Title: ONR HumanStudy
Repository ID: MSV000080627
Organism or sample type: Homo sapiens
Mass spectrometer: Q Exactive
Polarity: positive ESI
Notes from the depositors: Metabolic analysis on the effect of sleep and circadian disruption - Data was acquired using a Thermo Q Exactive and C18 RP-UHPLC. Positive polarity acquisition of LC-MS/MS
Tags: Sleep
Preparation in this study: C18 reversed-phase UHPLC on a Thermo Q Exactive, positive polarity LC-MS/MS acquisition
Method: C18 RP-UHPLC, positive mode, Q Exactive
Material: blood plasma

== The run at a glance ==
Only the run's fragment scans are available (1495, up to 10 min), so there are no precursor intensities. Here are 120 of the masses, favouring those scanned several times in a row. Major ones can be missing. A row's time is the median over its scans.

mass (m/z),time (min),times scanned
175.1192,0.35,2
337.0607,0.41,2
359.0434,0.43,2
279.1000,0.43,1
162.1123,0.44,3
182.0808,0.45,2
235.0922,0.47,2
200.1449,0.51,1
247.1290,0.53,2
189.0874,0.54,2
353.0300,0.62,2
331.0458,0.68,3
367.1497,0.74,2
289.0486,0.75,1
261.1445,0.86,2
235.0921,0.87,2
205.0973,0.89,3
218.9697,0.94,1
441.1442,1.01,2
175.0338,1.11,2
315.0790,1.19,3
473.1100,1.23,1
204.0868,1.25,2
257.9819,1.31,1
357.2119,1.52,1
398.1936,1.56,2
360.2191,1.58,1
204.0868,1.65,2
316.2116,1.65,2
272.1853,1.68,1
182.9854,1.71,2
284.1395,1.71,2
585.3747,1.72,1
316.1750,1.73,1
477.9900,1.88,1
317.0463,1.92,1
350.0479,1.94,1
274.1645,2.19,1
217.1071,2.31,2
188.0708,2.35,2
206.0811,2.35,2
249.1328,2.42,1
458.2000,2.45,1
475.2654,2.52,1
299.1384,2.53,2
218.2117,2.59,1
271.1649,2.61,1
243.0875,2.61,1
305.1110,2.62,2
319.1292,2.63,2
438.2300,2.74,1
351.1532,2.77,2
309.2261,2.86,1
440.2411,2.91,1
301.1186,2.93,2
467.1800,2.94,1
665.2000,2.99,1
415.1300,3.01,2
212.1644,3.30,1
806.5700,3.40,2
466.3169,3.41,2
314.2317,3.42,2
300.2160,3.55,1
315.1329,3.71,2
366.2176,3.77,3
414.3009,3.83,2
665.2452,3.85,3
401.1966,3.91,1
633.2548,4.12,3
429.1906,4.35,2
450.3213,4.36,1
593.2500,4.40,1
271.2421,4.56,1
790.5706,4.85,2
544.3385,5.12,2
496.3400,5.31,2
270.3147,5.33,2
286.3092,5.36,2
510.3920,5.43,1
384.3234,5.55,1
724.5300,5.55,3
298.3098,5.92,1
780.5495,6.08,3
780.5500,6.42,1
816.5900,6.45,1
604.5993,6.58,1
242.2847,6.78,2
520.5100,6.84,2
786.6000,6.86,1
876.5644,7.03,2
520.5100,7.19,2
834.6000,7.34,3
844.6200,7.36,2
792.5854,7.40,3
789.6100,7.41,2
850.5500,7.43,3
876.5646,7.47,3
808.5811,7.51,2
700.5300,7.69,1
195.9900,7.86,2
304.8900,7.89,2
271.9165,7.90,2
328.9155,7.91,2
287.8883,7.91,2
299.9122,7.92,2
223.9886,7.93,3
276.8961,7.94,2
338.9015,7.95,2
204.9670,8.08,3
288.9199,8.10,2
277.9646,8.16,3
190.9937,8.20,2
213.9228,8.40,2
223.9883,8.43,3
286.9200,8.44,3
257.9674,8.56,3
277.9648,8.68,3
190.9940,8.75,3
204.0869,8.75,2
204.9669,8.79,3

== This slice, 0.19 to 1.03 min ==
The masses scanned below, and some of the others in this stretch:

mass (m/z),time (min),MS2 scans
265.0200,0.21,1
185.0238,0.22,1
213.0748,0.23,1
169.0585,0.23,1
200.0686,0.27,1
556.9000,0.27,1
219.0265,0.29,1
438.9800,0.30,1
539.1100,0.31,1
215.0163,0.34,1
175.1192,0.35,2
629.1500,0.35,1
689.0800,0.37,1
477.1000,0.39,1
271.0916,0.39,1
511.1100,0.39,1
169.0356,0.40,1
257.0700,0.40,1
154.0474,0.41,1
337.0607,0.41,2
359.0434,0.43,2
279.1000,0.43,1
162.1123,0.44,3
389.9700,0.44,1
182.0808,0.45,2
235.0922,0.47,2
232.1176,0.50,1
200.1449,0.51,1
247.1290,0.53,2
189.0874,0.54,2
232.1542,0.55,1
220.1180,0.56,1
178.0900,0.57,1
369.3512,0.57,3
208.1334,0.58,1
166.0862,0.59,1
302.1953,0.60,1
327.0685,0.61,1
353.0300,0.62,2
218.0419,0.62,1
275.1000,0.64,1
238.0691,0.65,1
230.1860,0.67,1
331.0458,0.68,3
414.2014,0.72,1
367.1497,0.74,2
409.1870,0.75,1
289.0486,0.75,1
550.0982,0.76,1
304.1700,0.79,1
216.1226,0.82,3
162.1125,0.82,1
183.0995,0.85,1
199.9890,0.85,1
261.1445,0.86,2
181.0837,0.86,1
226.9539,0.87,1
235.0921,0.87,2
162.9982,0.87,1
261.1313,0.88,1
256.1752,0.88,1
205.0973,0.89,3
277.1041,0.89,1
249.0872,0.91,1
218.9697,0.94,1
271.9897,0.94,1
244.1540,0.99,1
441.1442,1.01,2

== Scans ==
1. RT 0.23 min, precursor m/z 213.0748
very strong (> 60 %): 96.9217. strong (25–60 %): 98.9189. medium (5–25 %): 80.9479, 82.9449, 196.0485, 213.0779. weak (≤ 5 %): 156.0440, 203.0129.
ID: Ion formula C6H14KN4O2+; adduct and structure open. This ion alone may not settle the call. Some main peaks are unassigned, so the spectrum may be mixed.

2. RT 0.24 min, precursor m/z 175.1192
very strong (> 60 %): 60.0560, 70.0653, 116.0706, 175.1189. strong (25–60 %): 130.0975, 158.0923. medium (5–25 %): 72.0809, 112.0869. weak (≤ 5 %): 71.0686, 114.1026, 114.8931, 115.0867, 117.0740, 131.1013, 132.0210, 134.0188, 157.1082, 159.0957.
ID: Level 2: Arginine | C6H14N4O2 | [M+H]+ | N=C(N)NCCCC(N)C(=O)O.
Peak formulas, by exact mass: 70.0653 C4H8N+ | 72.0809 C4H10N+ | 112.0869 C5H10N3+ (loss of CH5NO2) | 114.1026 C5H12N3+ (loss of CH3NO2) | 115.0867 C5H11N2O+ (loss of CH4N2O) | 116.0706 C5H10NO2+ (*CCCC(N)C(=O)O) | 130.0975 C5H12N3O+ (loss of CH3NO) | 157.1082 C6H13N4O+ (loss of H2O) | 158.0923 C6H12N3O2+ (loss of NH3) | 175.1189 precursor

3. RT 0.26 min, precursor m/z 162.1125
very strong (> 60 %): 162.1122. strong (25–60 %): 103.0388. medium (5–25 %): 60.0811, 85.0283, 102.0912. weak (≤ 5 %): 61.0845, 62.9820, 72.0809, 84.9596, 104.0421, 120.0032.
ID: Ion formula C7H16NO3+; adduct and structure open.
Peak formulas, by exact mass: 60.0811 C3H10N+ | 85.0283 C4H5O2+ | 102.0912 C5H12NO+ (loss of C2H4O2) | 103.0388 C4H7O3+ (loss of C3H9N) | 162.1122 precursor

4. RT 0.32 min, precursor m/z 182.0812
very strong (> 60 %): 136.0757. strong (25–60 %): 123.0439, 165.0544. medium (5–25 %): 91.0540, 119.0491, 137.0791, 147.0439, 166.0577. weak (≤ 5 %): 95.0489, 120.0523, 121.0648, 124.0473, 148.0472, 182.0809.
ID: [M+H]+, C9H11NO3, NC(Cc1ccc(O)cc1)C(=O)O, Tyrosine [level 2].
Peak formulas, by exact mass: 91.0540 C7H7+ (loss of C2H5NO3) | 95.0489 C6H7O+ (loss of C3H5NO2) | 119.0491 C8H7O+ (loss of CH5NO2) | 121.0648 C8H9O+ (loss of CH3NO2) | 123.0439 C7H7O2+ (loss of C2H5NO) | 136.0757 C8H10NO+ (loss of CH2O2) | 147.0439 C9H7O2+ (loss of H2O + NH3) | 165.0544 C9H9O3+ (loss of NH3) | 182.0809 precursor

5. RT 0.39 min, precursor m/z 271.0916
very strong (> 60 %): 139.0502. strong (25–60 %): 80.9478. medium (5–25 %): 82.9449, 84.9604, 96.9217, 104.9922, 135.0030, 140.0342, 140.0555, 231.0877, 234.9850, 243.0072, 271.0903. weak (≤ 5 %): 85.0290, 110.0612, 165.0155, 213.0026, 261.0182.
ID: Best ion formula, uncertain: C9H16N2NaO6+. The call may need more than this one scan.
Peak formulas, by exact mass: 85.0290 C4H5O2+ | 135.0030 C2H3N2O5+ | 139.0502 C6H7N2O2+ | 140.0342 C6H6NO3+ | 165.0155 C6H6NaO4+ | 271.0903 precursor
Possible structures for C9H16N2O6 [M+Na]+ (probability): gamma-glutamylthreonine, CC(O)C(NC(=O)CCC(N)C(=O)O)C(=O)O: 10% | something else: 90%

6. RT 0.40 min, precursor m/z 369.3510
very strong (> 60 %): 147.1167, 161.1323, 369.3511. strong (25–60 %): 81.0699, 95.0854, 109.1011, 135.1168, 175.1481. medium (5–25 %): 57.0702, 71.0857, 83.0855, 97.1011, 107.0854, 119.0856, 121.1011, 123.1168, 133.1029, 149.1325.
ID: Ion formula C27H45+; adduct and structure open.
Peak formulas, by exact mass: 57.0702 C4H9+ | 71.0857 C5H11+ | 81.0699 C6H9+ | 83.0855 C6H11+ | 95.0854 C7H11+ | 97.1011 C7H13+ | 107.0854 C8H11+ | 109.1011 C8H13+ | 119.0856 C9H11+ | 121.1011 C9H13+ | 123.1168 C9H15+ | 135.1168 C10H15+ | 147.1167 C11H15+ | 149.1325 C11H17+ | 161.1323 C12H17+ | 175.1481 C13H19+ | 369.3511 precursor

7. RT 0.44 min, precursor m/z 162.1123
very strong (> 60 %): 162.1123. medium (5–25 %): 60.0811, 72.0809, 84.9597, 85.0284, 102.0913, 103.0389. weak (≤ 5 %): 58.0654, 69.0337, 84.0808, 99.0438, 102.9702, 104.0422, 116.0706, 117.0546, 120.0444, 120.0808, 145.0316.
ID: Ion formula C7H16NO3+; adduct and structure open.
Peak formulas, by exact mass: 58.0654 C3H8N+ | 60.0811 C3H10N+ | 69.0337 C4H5O+ | 72.0809 C4H10N+ (loss of C3H6O3) | 84.0808 C5H10N+ (loss of C2H6O3) | 85.0284 C4H5O2+ | 99.0438 C5H7O2+ | 102.0913 C5H12NO+ (loss of C2H4O2) | 103.0389 C4H7O3+ (loss of C3H9N) | 116.0706 C5H10NO2+ (loss of C2H6O) | 117.0546 C5H9O3+ (loss of C2H7N) | 162.1123 precursor

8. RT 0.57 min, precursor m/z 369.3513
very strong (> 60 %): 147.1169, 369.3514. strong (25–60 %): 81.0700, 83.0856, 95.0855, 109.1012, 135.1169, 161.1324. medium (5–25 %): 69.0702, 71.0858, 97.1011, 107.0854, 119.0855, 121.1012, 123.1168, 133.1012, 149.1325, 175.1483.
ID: Ion formula C27H45+; adduct and structure open.
Peak formulas, by exact mass: 69.0702 C5H9+ | 71.0858 C5H11+ | 81.0700 C6H9+ | 83.0856 C6H11+ | 95.0855 C7H11+ | 97.1011 C7H13+ | 107.0854 C8H11+ | 109.1012 C8H13+ | 119.0855 C9H11+ | 121.1012 C9H13+ | 123.1168 C9H15+ | 133.1012 C10H13+ | 135.1169 C10H15+ | 147.1169 C11H15+ | 149.1325 C11H17+ | 161.1324 C12H17+ | 175.1483 C13H19+ | 369.3514 precursor

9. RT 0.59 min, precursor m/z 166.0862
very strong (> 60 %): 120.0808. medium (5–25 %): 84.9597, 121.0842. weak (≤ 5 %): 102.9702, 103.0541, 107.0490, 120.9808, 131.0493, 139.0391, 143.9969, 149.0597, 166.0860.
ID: Level 2: Phenylalanine | C9H11NO2 | [M+H]+ | NC(Cc1ccccc1)C(=O)O.
Peak formulas, by exact mass: 103.0541 C8H7+ (loss of CH5NO2) | 107.0490 C7H7O+ (loss of C2H5NO) | 120.0808 C8H10N+ (loss of CH2O2) | 131.0493 C9H7O+ (loss of H2O + NH3) | 149.0597 C9H9O2+ (loss of NH3) | 166.0860 precursor

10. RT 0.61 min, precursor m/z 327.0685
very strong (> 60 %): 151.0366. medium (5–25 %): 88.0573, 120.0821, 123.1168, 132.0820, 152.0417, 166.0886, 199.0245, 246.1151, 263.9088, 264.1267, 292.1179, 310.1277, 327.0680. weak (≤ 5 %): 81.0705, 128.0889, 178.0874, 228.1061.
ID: C12H16NaO9+; most likely C12H16O9 as [M+Na]+. No structure assigned.
Peak formulas, by exact mass: 151.0366 C6H8NaO3+ | 199.0245 C8H7O6+ | 327.0680 precursor

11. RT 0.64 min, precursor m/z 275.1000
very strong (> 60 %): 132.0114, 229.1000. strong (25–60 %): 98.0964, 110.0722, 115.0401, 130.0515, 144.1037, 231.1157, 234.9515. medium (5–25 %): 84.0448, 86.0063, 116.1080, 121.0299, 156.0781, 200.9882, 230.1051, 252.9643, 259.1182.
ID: Best ion formula, uncertain: C12H16N2NaO4+. This ion alone may not settle the call. Some main peaks are unassigned, so the spectrum may be mixed.

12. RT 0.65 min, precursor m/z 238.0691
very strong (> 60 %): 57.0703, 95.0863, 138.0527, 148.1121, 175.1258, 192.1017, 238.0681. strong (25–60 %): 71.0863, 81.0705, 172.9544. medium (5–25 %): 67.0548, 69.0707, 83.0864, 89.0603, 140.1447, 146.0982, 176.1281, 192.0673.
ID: Best ion formula, uncertain: C9H13NNaO5+. This ion alone may not settle the call.

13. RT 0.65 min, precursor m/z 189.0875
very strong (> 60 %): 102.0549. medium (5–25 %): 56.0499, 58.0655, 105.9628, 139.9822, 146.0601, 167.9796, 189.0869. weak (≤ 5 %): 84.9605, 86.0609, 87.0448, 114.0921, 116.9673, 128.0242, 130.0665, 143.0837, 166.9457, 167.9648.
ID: Ion formula C7H13N2O4+; adduct and structure open.
Peak formulas, by exact mass: 56.0499 C3H6N+ | 58.0655 C3H8N+ | 86.0609 C4H8NO+ | 87.0448 C4H7O2+ | 102.0549 C4H8NO2+ (loss of C3H5NO2) | 189.0869 precursor

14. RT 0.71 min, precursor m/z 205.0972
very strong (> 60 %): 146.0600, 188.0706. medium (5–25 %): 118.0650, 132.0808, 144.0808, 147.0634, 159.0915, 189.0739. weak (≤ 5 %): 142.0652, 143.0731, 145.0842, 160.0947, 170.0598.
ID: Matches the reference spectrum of Tryptophan. Formula C11H12N2O2, ion [M+H]+, structure c1ccc2c(CC(N)C(=O)O)c[nH]c2c1. Alternative with the same formula: O=C(O)CNCc1c[nH]c2ccccc12.
Peak formulas, by exact mass: 118.0650 C8H8N+ (loss of C3H5NO2) | 132.0808 C9H10N+ (loss of C2H3NO2) | 142.0652 C10H8N+ (loss of CH5NO2) | 144.0808 C10H10N+ (loss of CH3NO2) | 146.0600 C9H8NO+ (loss of C2H5NO) | 159.0915 C10H11N2+ (loss of CH2O2) | 170.0598 C11H8NO+ (loss of H2O + NH3) | 188.0706 C11H10NO2+ (loss of NH3)

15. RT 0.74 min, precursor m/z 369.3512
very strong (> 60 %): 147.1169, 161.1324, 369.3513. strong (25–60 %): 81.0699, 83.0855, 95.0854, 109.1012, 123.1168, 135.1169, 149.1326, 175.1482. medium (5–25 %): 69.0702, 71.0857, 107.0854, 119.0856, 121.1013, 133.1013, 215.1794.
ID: Ion formula C27H45+; adduct and structure open.
Peak formulas, by exact mass: 69.0702 C5H9+ | 71.0857 C5H11+ | 81.0699 C6H9+ | 83.0855 C6H11+ | 95.0854 C7H11+ | 107.0854 C8H11+ | 109.1012 C8H13+ | 119.0856 C9H11+ | 121.1013 C9H13+ | 123.1168 C9H15+ | 133.1013 C10H13+ | 135.1169 C10H15+ | 147.1169 C11H15+ | 149.1326 C11H17+ | 161.1324 C12H17+ | 175.1482 C13H19+ | 215.1794 C16H23+ | 369.3513 precursor

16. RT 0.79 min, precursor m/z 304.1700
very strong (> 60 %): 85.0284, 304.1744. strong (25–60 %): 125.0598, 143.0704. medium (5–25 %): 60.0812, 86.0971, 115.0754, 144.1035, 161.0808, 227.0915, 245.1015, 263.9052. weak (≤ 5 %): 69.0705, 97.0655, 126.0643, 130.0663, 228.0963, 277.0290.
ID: Low-mass fragments fit 143.0704 C7H11O3+, 125.0598 C7H9O2+, 115.0754 C6H11O2+, 86.0971 C5H12N+, 85.0284 C4H5O2+, 60.0812 C3H10N+. No confident formula. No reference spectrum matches.

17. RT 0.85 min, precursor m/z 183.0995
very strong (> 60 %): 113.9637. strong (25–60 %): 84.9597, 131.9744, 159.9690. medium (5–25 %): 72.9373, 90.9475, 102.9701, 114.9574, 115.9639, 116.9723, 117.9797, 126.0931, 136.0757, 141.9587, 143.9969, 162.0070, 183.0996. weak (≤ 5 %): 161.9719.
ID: Likely inorganic or metal-containing ion.

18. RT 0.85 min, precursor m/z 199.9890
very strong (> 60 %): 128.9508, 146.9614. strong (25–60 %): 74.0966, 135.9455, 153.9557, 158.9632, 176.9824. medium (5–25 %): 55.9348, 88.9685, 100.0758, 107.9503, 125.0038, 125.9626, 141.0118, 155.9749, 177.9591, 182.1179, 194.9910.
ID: Likely inorganic or metal-containing ion.

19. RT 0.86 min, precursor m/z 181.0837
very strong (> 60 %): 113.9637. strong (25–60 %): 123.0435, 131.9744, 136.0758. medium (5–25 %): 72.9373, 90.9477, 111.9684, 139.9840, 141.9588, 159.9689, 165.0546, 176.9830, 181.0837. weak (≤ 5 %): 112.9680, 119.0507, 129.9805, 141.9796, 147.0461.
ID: Likely inorganic or metal-containing ion.

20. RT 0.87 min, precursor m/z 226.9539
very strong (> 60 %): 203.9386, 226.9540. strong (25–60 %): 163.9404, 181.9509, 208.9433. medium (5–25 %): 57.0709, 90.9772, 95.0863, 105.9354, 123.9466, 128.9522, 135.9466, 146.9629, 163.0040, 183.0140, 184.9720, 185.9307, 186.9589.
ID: Likely salt cluster ion.

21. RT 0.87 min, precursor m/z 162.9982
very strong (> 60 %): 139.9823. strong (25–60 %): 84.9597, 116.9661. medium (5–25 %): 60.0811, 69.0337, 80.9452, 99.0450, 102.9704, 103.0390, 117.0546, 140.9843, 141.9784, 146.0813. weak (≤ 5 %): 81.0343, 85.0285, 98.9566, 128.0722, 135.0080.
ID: Likely inorganic or metal-containing ion. A better scan would help confirm this.

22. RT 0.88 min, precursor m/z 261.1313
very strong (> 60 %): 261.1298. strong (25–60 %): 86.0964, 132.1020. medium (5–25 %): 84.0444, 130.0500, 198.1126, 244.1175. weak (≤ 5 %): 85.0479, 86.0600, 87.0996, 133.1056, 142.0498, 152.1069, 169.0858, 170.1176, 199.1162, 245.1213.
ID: Low-mass fragments fit 132.1020 C6H14NO2+, 86.0964 C5H12N+, 84.0444 C4H6NO+. No confident formula. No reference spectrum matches.

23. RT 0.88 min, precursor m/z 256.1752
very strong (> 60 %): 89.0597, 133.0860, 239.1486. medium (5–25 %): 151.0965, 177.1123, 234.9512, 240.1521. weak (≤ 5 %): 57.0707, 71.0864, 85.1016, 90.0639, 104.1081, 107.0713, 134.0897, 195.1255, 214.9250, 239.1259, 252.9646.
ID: Likely pentaethylene glycol, OCCOCCOCCOCCOCCO (C10H22O6, [M+NH4]+). Likely class: Organooxygen compounds.
Peak formulas, by exact mass: 89.0597 C4H9O2+ (*CCOCCO) | 133.0860 C6H13O3+ (*CCOCCOCCO) | 151.0965 C6H15O4+ (*OCCOCCOCCO) | 177.1123 C8H17O4+ (*CCOCCOCCOCCO) | 239.1486 C10H23O6+ (loss of NH3)
Possible structures for C10H22O6 [M+NH4]+ (probability): pentaethylene glycol, OCCOCCOCCOCCOCCO: 89% | something else: 11%

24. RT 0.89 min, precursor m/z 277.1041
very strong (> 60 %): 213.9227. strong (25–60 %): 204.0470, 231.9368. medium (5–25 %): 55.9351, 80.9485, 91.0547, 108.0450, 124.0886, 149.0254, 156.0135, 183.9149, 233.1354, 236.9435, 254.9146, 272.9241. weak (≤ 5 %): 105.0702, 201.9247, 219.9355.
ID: Comes out with scan 23, and together they fit one molecule, C10H22O6, as [M+NH4]+ there and [M+K]+ here. Without that clue: Low-mass fragments fit 108.0450 C6H6NO+, 91.0547 C7H7+. No confident formula. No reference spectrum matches.

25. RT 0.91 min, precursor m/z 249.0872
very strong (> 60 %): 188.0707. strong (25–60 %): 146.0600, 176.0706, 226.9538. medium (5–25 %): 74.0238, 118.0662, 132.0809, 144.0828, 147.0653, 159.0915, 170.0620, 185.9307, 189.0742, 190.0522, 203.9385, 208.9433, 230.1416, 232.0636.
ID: C12H13N2O4+; most likely C12H12N2O4 as [M+H]+. No structure assigned.
Peak formulas, by exact mass: 74.0238 C2H4NO2+ | 132.0809 C9H10N+ | 146.0600 C9H8NO+ | 159.0915 C10H11N2+ (loss of C2H2O4) | 176.0706 C10H10NO2+ (loss of C2H3NO2) | 188.0707 C11H10NO2+ (loss of CH3NO2)
Possible structures for C12H12N2O4 [M+H]+ (probability): 2-(carboxyamino)-3-(1H-indol-3-yl)propanoic acid, O=C(O)NC(Cc1c[nH]c2ccccc12)C(=O)O: 38% | 3-(2-amino-2-carboxyethyl)indole-1-carboxylic acid, NC(Cc1cn(C(=O)O)c2ccccc12)C(=O)O: 35% | something else: 27%

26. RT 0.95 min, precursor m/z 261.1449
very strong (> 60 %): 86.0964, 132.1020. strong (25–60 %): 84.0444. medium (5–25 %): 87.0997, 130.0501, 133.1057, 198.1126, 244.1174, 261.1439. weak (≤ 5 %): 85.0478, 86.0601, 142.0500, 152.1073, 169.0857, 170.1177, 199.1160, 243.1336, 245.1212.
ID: Neutral formula C11H20N2O5 ([M+H]+); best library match gamma-Glutamylleucine, SMILES C(=O)(O)C(N)CCC(O)=NC(CC(C)C)C(=O)O. A positional isomer or stereoisomer could give the same spectrum.
Peak formulas, by exact mass: 84.0444 C4H6NO+ | 86.0601 C4H8NO+ | 86.0964 C5H12N+ | 130.0501 C5H8NO3+ | 132.1020 C6H14NO2+ | 142.0500 C6H8NO3+ | 152.1073 C9H14NO+ | 169.0857 C9H13O3+ (loss of C2H8N2O2) | 170.1177 C9H16NO2+ (loss of C2H5NO3) | 198.1126 C10H16NO3+ (loss of CH5NO2) | 243.1336 C11H19N2O4+ (loss of H2O) | 244.1174 C11H18NO5+ (loss of NH3) | 261.1439 precursor

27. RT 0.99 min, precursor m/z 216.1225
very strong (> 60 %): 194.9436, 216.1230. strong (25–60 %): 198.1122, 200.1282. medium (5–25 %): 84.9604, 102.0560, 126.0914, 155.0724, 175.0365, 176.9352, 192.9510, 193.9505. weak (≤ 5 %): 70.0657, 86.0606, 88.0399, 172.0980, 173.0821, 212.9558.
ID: Best ion formula, uncertain: C10H18NO4+. A better scan would help confirm this.

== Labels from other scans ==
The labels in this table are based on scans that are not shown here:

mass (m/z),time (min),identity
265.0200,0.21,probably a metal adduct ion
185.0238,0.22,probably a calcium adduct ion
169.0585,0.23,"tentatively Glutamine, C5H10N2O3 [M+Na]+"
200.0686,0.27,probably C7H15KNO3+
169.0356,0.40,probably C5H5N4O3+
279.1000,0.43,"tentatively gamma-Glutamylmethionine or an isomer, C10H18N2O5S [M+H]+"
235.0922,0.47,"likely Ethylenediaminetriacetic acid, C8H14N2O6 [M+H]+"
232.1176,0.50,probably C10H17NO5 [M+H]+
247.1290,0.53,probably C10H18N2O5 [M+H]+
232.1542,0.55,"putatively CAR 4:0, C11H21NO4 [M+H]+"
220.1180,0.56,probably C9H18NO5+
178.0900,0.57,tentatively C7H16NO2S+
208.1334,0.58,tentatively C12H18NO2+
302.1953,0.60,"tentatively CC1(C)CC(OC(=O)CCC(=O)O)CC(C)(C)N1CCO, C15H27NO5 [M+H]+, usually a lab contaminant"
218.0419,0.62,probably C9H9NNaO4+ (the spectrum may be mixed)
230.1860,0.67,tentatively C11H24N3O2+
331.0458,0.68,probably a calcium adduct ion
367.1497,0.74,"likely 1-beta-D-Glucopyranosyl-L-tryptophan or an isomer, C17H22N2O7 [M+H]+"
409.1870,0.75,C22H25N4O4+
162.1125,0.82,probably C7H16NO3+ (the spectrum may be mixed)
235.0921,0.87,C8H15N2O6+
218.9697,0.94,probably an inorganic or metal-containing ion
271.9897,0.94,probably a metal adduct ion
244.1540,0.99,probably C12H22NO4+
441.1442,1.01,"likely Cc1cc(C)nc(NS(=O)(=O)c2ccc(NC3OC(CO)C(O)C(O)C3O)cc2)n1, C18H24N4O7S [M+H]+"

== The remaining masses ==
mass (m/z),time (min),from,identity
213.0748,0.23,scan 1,probably C6H14KN4O2+ (the spectrum may be mixed)
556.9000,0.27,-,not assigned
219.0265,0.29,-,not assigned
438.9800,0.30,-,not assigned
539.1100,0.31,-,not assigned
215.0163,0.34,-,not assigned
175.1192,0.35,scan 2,"putatively Arginine, C6H14N4O2 [M+H]+"
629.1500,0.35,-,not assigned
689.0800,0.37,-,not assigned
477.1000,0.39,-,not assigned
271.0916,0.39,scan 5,tentatively C9H16N2NaO6+
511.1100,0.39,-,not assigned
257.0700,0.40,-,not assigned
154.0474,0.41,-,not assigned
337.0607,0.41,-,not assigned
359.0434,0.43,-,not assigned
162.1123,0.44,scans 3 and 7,C7H16NO3+
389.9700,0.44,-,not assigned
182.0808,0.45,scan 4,"putatively Tyrosine, C9H11NO3 [M+H]+"
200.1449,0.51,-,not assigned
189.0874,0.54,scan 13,C7H13N2O4+
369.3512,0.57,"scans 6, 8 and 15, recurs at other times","C27H45+ (perhaps background, or a peak's tail)"
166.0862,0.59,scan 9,"putatively Phenylalanine, C9H11NO2 [M+H]+"
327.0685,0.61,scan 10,probably C12H16O9 [M+Na]+
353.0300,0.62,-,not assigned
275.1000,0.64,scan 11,tentatively C12H16N2NaO4+ (the spectrum may be mixed)
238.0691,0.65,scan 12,tentatively C9H13NNaO5+
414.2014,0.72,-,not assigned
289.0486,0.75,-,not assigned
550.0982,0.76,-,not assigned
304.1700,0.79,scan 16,not assigned
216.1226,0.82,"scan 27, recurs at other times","tentatively C10H18NO4+ (perhaps background, or a peak's tail)"
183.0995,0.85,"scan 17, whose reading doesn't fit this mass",not assigned
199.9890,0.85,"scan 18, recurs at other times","probably an inorganic or metal-containing ion (perhaps background, or a peak's tail)"
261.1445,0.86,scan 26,"putatively gamma-Glutamylleucine or an isomer, C11H20N2O5 [M+H]+"
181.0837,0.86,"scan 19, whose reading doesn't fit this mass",not assigned
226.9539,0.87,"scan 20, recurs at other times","probably a salt cluster ion (perhaps background, or a peak's tail)"
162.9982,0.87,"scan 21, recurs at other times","probably an inorganic or metal-containing ion (perhaps background, or a peak's tail)"
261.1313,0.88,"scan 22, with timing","probably [M+Na]+ of the molecule that gives 256.1752 (likely pentaethylene glycol), usually a lab contaminant"
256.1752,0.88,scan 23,"likely pentaethylene glycol, C10H22O6 [M+NH4]+, usually a lab contaminant"
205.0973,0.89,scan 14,"putatively Tryptophan or an isomer, C11H12N2O2 [M+H]+"
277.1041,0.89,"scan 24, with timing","probably [M+K]+ of the molecule that gives 256.1752 (likely pentaethylene glycol), usually a lab contaminant"
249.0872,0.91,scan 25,probably C12H12N2O4 [M+H]+

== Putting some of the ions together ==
- At 0.88 min, 3 masses probably come from one molecule, likely pentaethylene glycol (C10H22O6), usually a lab contaminant: 256.1752 [M+NH4]+, 261.1313 [M+Na]+ and 277.1041 [M+K]+.